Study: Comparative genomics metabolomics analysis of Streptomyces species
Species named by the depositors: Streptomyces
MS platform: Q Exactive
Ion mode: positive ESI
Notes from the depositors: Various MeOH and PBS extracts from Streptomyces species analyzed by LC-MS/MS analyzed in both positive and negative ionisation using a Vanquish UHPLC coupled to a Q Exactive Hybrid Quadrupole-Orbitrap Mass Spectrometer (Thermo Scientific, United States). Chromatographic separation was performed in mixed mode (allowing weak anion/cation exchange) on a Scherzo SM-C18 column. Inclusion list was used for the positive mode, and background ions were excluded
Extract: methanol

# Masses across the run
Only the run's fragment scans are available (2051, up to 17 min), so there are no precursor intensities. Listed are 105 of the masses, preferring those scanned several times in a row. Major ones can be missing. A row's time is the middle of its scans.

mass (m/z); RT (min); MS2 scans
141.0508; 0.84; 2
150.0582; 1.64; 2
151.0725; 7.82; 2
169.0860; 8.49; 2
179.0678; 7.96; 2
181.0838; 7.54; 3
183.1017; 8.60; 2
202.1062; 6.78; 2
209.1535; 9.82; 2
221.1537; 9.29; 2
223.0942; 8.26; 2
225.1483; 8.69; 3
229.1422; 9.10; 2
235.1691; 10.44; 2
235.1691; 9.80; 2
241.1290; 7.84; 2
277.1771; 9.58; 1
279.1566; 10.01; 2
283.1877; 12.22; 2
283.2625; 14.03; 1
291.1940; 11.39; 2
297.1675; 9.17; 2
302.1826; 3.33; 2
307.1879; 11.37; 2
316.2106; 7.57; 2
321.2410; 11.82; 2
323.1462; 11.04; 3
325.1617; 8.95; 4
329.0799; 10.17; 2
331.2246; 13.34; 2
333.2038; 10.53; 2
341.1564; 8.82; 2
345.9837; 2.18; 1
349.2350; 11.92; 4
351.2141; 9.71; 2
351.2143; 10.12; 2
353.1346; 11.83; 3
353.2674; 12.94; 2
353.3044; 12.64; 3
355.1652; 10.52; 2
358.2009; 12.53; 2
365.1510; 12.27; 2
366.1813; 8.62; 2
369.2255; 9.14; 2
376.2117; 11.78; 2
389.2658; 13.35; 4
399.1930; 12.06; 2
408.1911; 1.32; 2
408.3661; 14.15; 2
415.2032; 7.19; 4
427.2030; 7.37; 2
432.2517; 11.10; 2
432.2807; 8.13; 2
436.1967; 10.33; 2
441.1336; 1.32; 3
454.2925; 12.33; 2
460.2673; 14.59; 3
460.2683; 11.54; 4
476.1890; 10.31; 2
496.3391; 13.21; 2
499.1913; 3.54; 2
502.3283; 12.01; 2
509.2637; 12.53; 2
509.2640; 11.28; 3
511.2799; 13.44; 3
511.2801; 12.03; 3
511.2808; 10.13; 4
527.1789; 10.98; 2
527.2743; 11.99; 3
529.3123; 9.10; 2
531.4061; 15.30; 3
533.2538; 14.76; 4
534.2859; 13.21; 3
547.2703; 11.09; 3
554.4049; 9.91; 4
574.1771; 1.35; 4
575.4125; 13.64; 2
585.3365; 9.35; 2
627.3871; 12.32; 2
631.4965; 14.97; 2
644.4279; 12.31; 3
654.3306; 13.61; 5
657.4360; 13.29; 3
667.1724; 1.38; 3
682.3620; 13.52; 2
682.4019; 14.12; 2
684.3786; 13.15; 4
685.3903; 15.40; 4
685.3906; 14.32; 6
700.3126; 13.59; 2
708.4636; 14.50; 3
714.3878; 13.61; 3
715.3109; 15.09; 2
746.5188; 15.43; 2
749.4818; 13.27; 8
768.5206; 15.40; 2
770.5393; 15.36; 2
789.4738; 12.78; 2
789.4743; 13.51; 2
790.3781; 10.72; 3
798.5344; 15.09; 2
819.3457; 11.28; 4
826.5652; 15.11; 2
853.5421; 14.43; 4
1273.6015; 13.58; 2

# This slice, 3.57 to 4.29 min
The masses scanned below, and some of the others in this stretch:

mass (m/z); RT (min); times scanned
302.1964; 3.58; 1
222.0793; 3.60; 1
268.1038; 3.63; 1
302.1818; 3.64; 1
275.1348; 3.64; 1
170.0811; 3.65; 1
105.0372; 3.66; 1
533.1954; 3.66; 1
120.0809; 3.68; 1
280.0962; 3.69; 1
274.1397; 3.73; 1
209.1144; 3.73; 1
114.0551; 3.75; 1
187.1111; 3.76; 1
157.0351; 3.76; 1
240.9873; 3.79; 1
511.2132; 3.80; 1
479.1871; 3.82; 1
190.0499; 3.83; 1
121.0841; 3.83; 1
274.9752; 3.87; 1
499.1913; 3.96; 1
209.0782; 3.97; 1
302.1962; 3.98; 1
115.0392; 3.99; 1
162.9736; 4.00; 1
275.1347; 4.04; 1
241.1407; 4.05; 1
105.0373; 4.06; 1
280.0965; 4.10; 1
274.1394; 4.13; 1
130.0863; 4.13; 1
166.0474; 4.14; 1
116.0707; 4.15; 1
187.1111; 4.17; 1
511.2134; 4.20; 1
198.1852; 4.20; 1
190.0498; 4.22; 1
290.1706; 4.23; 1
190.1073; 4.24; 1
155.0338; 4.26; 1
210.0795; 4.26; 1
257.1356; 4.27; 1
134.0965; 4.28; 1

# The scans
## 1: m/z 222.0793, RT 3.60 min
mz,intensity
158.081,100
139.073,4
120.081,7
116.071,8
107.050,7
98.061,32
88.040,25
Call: Ion C8H16NO4S+, likely [M+H]+ of C8H15NO4S; structure open. Estimated probability 0.98. Likely class: Carboxylic acids and derivatives.
Peaks:
- 88.040: C3H6NO2+ (C5H10O2S lost)
- 98.061: C5H8NO+ (C3H8O3S lost)
- 107.050: C7H7O+
- 116.071: C5H10NO2+ (C3H6O2S lost)
- 120.081: C8H10N+
- 158.081: C7H12NO3+ (CH4OS lost)

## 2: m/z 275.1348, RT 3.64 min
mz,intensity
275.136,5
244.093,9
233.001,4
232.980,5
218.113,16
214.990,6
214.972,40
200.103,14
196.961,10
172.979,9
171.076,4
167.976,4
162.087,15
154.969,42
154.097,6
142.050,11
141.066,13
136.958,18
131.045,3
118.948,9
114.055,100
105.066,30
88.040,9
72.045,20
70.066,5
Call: Ion C10H19N4O5+, likely [M+H]+ of C10H18N4O5; structure open. Estimated probability 0.94.
Peaks:
- 70.066: C4H8N+
- 72.045: C3H6NO+
- 88.040: C3H6NO2+ (C7H13N3O3 lost)
- 105.066: C3H9N2O2+ (C7H10N2O3 lost)
- 114.055: C5H8NO2+ (C5H11N3O3 lost)
- 141.066: C6H9N2O2+ (C4H10N2O3 lost)
- 142.050: C6H8NO3+ (C4H11N3O2 lost)
- 154.097: C7H12N3O+ (C3H7NO4 lost)
- 162.087: C5H12N3O3+ (C5H7NO2 lost)
- 171.076: C7H11N2O3+ (C3H8N2O2 lost)
- 200.103: C8H14N3O3+ (C2H5NO2 lost)
- 218.113: C8H16N3O4+ (C2H3NO lost)
- 244.093: C9H14N3O5+ (CH5N lost)
- 275.136: C10H19N4O5+ precursor

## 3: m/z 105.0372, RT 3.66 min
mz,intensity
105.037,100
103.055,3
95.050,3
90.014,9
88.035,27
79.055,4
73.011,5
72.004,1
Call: Best ion formula, uncertain: C4H9OS+. This spectrum alone may not be enough to confirm it. Estimated probability 0.72.
Peaks:
- 73.011: C3H5S+ (CH4O lost)
- 105.037: C4H9OS+ precursor

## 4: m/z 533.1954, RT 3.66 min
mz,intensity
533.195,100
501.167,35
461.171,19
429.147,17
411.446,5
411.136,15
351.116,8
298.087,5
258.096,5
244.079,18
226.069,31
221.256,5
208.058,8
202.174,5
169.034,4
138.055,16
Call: Ion C20H34N2NaO13+, likely [M+Na]+ of C20H34N2O13; structure open. Estimated probability 0.97. Likely class: Organooxygen compounds.
Peaks:
- 138.055: C7H8NO2+
- 208.058: C8H11NNaO4+
- 226.069: C8H13NNaO5+
- 244.079: C8H15NNaO6+
- 258.096: C9H17NNaO6+
- 351.116: C14H20N2NaO7+ (C6H14O6 lost)
- 533.195: C20H34N2NaO13+ precursor
Ranked candidates for C20H34N2O13 [M+Na]+:
- COC1OC(CO)C(OC2OC(CO)C(O)C(O)C2NC(C)=O)C(OC(C)C(=O)O)C1NC(C)=O (in silico) 0.18
- something else 0.82

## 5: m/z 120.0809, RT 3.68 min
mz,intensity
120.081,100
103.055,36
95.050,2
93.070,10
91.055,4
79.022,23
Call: Composition C8H10N+; not identified further. Estimated probability 1.00.
Peaks:
- 91.055: C7H7+ (CH3N lost)
- 93.070: C7H9+ (HCN lost)
- 103.055: C8H7+ (NH3 lost)
- 120.081: C8H10N+ precursor

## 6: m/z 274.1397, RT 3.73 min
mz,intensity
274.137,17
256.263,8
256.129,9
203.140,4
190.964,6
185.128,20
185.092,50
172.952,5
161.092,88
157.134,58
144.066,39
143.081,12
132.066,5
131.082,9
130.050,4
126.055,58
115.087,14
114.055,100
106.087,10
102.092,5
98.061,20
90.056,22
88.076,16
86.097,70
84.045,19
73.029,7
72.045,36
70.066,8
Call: Ion C11H20N3O5+, likely [M+H]+ of C11H19N3O5; structure open. Estimated probability 0.93.
Peaks:
- 70.066: C4H8N+
- 72.045: C3H6NO+
- 73.029: C3H5O2+
- 84.045: C4H6NO+ (C7H14N2O4 lost)
- 86.097: C5H12N+ (C6H8N2O5 lost)
- 88.076: C4H10NO+ (C7H10N2O4 lost)
- 90.056: C3H8NO2+ (C8H12N2O3 lost)
- 98.061: C5H8NO+ (C6H12N2O4 lost)
- 102.092: C5H12NO+ (C6H8N2O4 lost)
- 106.087: C4H12NO2+ (C7H8N2O3 lost)
- 114.055: C5H8NO2+ (C6H12N2O3 lost)
- 115.087: C5H11N2O+ (C6H9NO4 lost)
- 126.055: C6H8NO2+ (C5H12N2O3 lost)
- 130.050: C5H8NO3+ (C6H12N2O2 lost)
- 131.082: C5H11N2O2+ (C6H9NO3 lost)
- 132.066: C5H10NO3+ (C6H10N2O2 lost)
- 143.081: C6H11N2O2+ (C5H9NO3 lost)
- 144.066: C6H10NO3+ (C5H10N2O2 lost)
- 157.134: C8H17N2O+ (C3H3NO4 lost)
- 161.092: C6H13N2O3+ (C5H7NO2 lost)
- 185.092: C8H13N2O3+ (C3H7NO2 lost)
- 185.128: C9H17N2O2+ (C2H3NO3 lost)
- 203.140: C9H19N2O3+ (C2HNO2 lost)
- 256.129: C11H18N3O4+ (H2O lost)
- 274.137: C11H20N3O5+ precursor
Ranked candidates for C11H19N3O5 [M+H]+:
- CC(=O)NC(C)C(=O)NC(C)C(=O)NC(C)C(=O)O 0.18
- CC(=O)NCCC(=O)NCCC(=O)NC(C)C(=O)O (in silico) 0.03
- something else 0.79

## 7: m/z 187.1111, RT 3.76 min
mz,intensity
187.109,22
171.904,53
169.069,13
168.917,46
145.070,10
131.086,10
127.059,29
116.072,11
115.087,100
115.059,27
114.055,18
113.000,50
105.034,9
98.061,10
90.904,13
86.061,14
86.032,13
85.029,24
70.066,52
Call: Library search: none. No formula scored well. Low-mass fragments fit 131.086 C10H11+.

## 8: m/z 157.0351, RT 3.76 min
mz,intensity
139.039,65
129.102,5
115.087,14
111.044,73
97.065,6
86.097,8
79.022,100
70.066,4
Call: Possibly a dimer of the ion at 79.022. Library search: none. No formula scored well.

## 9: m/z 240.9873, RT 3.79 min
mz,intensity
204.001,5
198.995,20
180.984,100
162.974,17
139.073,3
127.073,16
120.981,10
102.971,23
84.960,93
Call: Reads as inorganic or metal-containing ion. Estimated probability 0.80.

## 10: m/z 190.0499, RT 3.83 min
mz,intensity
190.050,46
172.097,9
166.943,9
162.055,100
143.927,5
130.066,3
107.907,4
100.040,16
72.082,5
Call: Ion C10H8NO3+, likely [M+H]+ of C10H7NO3; structure open. Estimated probability 0.92.
Peaks:
- 162.055: C9H8NO2+ (CO lost)
- 190.050: C10H8NO3+ precursor
Ranked candidates for C10H7NO3 [M+H]+:
- Kynurenic acid, O=C(O)c1cc(=O)c2ccccc2[nH]1 0.27
- 8-hydroxy-2-quinolinecarboxylic acid, O=C(O)c1ccc2cccc(O)c2n1 0.06
- something else 0.67

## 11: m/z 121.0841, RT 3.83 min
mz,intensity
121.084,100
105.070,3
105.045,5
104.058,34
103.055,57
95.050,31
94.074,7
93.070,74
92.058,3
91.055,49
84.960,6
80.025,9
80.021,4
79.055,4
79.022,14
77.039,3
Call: Composition C8H10N+; not identified further. The selected precursor is its M+1 isotope peak. Estimated probability 0.98.

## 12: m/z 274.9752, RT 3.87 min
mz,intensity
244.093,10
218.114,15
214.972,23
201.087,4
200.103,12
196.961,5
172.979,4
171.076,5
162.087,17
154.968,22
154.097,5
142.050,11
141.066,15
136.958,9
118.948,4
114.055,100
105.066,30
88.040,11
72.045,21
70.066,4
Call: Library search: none. No formula scored well. Low-mass fragments fit 72.045 C3H6NO+.

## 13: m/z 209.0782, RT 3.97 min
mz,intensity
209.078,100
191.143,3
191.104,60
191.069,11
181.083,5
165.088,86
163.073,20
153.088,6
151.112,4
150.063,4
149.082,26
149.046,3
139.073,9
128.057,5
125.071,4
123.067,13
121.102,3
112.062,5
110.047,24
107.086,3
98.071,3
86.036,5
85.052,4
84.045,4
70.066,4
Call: Best ion formula, uncertain: C7H9N6O2+. Estimated probability 0.65.
Peaks:
- 70.066: C4H8N+ (C3HN5O2 lost)
- 84.045: C4H6NO+ (C3H3N5O lost)
- 123.067: C5H7N4+ (C2H2N2O2 lost)
- 163.073: C6H7N6+ (CH2O2 lost)
- 165.088: C6H9N6+ (CO2 lost)
- 181.083: C6H9N6O+ (CO lost)
- 191.069: C7H7N6O+ (H2O lost)
- 209.078: C7H9N6O2+ precursor

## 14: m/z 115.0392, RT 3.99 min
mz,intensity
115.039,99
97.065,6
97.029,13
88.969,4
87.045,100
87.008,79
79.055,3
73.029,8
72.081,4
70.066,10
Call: Level 4: C5H7O3+.
Peaks:
- 73.029: C3H5O2+ (C2H2O lost)
- 87.008: C3H3O3+ (C2H4 lost)
- 87.045: C4H7O2+ (CO lost)
- 97.029: C5H5O2+ (H2O lost)
- 115.039: C5H7O3+ precursor

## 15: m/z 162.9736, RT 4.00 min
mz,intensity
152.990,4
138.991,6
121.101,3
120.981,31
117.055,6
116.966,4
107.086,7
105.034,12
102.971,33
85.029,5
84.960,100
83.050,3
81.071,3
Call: Likely calcium adduct ion: CaC3H7O3S+. Estimated probability 0.65.

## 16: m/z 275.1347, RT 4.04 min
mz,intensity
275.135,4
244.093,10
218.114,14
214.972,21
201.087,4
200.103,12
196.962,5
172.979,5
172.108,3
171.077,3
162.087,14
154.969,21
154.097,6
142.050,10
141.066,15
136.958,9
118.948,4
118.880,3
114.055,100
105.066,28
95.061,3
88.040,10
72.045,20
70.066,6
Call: Ion C10H19N4O5+, likely [M+H]+ of C10H18N4O5; structure open. Estimated probability 0.96.
Peaks:
- 70.066: C4H8N+
- 72.045: C3H6NO+
- 88.040: C3H6NO2+ (C7H13N3O3 lost)
- 105.066: C3H9N2O2+ (C7H10N2O3 lost)
- 114.055: C5H8NO2+ (C5H11N3O3 lost)
- 141.066: C6H9N2O2+ (C4H10N2O3 lost)
- 142.050: C6H8NO3+ (C4H11N3O2 lost)
- 154.097: C7H12N3O+ (C3H7NO4 lost)
- 162.087: C5H12N3O3+ (C5H7NO2 lost)
- 200.103: C8H14N3O3+ (C2H5NO2 lost)
- 201.087: C8H13N2O4+ (C2H6N2O lost)
- 218.114: C8H16N3O4+ (C2H3NO lost)
- 244.093: C9H14N3O5+ (CH5N lost)
- 275.135: C10H19N4O5+ precursor

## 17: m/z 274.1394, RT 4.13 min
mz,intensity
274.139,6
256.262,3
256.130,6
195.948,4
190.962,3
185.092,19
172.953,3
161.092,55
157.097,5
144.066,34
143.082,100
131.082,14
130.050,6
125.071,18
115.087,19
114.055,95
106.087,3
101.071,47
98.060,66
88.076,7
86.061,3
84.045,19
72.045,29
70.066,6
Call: Ion C11H20N3O5+, likely [M+H]+ of C11H19N3O5; structure open. Estimated probability 0.98.
Peaks:
- 70.066: C4H8N+
- 72.045: C3H6NO+
- 84.045: C4H6NO+ (C7H14N2O4 lost)
- 88.076: C4H10NO+ (C7H10N2O4 lost)
- 98.060: C5H8NO+ (C6H12N2O4 lost)
- 101.071: C4H9N2O+ (C7H11NO4 lost)
- 114.055: C5H8NO2+ (C6H12N2O3 lost)
- 115.087: C5H11N2O+ (C6H9NO4 lost)
- 125.071: C6H9N2O+ (C5H11NO4 lost)
- 130.050: C5H8NO3+ (C6H12N2O2 lost)
- 131.082: C5H11N2O2+ (C6H9NO3 lost)
- 143.082: C6H11N2O2+ (C5H9NO3 lost)
- 144.066: C6H10NO3+ (C5H10N2O2 lost)
- 157.097: C7H13N2O2+ (C4H7NO3 lost)
- 161.092: C6H13N2O3+ (C5H7NO2 lost)
- 185.092: C8H13N2O3+ (C3H7NO2 lost)
- 256.130: C11H18N3O4+ (H2O lost)
- 274.139: C11H20N3O5+ precursor
Ranked candidates for C11H19N3O5 [M+H]+:
- CNC(=O)CCC(NC(=O)CCNC(C)=O)C(=O)O (in silico) 0.13
- CC(=O)NC(C)C(=O)NC(C)C(=O)NC(C)C(=O)O 0.12
- something else 0.75

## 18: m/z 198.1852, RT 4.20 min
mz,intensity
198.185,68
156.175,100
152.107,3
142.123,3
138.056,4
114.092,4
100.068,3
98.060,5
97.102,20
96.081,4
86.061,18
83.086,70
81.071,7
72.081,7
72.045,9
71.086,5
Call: Ion C12H24NO+, likely [M+H]+ of C12H23NO; structure open. Estimated probability 0.86.
Peaks:
- 71.086: C5H11+ (C7H13NO lost)
- 72.045: C3H6NO+ (C9H18 lost)
- 72.081: C4H10N+ (C8H14O lost)
- 81.071: C6H9+ (C6H15NO lost)
- 83.086: C6H11+ (C6H13NO lost)
- 86.061: C4H8NO+ (C8H16 lost)
- 97.102: C7H13+ (C5H11NO lost)
- 98.060: C5H8NO+ (C7H16 lost)
- 114.092: C6H12NO+ (C6H12 lost)
- 156.175: C10H22N+ (C2H2O lost)
- 198.185: C12H24NO+ precursor

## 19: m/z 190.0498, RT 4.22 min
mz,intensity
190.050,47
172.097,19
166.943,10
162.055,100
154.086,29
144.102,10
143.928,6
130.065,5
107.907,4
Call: Ion C10H8NO3+, likely [M+H]+ of C10H7NO3; structure open. Estimated probability 0.89.
Peaks:
- 162.055: C9H8NO2+ (CO lost)
- 190.050: C10H8NO3+ precursor
Ranked candidates for C10H7NO3 [M+H]+:
- Kynurenic acid, O=C(O)c1cc(=O)c2ccccc2[nH]1 0.27
- 8-hydroxy-2-quinolinecarboxylic acid, O=C(O)c1ccc2cccc(O)c2n1 0.06
- something else 0.67

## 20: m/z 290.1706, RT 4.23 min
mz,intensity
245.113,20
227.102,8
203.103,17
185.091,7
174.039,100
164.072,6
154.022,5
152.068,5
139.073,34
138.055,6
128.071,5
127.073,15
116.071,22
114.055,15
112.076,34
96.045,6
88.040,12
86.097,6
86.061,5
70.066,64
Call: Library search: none. No formula scored well. Mass differences fit C2H7N to 245.113. Low-mass fragments fit 128.071 C6H10NO2+, 116.071 C5H10NO2+, 114.055 C5H8NO2+, 112.076 C6H10NO+, 96.045 C5H6NO+, 88.040 C3H6NO2+, 86.097 C5H12N+, 70.066 C4H8N+. Often a marker: 70.066 (proline immonium); isomers are possible.

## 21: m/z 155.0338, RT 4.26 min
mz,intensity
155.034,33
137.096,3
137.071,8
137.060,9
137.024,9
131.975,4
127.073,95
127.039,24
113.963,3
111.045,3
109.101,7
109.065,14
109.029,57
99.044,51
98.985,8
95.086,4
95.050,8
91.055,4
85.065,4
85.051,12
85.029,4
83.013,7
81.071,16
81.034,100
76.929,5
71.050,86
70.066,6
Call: Composition C7H7O4+; not identified further. Estimated probability 1.00.
Peaks:
- 71.050: C4H7O+ (C3O3 lost)
- 81.034: C5H5O+ (C2H2O3 lost)
- 83.013: C4H3O2+ (C3H4O2 lost)
- 85.029: C4H5O2+ (C3H2O2 lost)
- 99.044: C5H7O2+ (C2O2 lost)
- 109.029: C6H5O2+ (CH2O2 lost)
- 127.039: C6H7O3+ (CO lost)
- 137.024: C7H5O3+ (H2O lost)
- 155.034: C7H7O4+ precursor

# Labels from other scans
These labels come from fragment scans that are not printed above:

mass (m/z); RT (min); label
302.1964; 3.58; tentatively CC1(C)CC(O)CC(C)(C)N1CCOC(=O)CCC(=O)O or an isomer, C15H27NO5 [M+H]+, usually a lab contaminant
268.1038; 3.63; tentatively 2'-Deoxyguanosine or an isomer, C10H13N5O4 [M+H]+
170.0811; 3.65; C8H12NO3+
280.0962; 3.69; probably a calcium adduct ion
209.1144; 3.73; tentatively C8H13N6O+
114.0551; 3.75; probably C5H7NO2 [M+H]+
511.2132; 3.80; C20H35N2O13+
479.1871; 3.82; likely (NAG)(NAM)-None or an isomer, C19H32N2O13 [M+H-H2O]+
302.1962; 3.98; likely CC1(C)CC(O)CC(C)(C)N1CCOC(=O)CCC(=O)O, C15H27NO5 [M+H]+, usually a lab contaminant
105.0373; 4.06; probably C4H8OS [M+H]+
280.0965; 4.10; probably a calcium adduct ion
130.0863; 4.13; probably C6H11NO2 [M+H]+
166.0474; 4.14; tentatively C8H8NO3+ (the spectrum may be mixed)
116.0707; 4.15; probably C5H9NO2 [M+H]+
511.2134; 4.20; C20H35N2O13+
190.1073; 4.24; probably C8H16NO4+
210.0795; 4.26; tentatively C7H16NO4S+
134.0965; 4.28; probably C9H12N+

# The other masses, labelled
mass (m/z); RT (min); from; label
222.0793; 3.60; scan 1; probably C8H15NO4S [M+H]+
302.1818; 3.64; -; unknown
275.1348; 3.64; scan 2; probably C10H18N4O5 [M+H]+
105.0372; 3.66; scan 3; tentatively C4H9OS+
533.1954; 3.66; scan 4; probably C20H34N2O13 [M+Na]+
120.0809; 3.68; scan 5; C8H10N+
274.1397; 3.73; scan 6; probably C11H19N3O5 [M+H]+
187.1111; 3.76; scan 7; unknown
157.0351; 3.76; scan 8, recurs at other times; unknown (perhaps background, or a peak's tail)
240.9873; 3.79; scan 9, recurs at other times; probably an inorganic or metal-containing ion (perhaps background, or a peak's tail)
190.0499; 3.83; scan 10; probably C10H7NO3 [M+H]+
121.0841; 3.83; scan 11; perhaps an isotope peak of C8H10N+
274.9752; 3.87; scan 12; unknown
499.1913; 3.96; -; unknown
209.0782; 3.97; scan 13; tentatively C7H9N6O2+
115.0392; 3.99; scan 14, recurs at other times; C5H7O3+ (perhaps background, or a peak's tail)
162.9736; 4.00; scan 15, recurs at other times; probably a calcium adduct ion (perhaps background, or a peak's tail)
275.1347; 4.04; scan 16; probably C10H18N4O5 [M+H]+
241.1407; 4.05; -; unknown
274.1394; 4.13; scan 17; probably C11H19N3O5 [M+H]+
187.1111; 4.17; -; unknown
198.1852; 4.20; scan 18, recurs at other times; probably C12H23NO [M+H]+ (perhaps background, or a peak's tail)
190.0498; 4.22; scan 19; probably C10H7NO3 [M+H]+
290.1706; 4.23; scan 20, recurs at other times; unknown (perhaps background, or a peak's tail)
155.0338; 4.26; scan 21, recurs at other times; C7H7O4+ (perhaps background, or a peak's tail)
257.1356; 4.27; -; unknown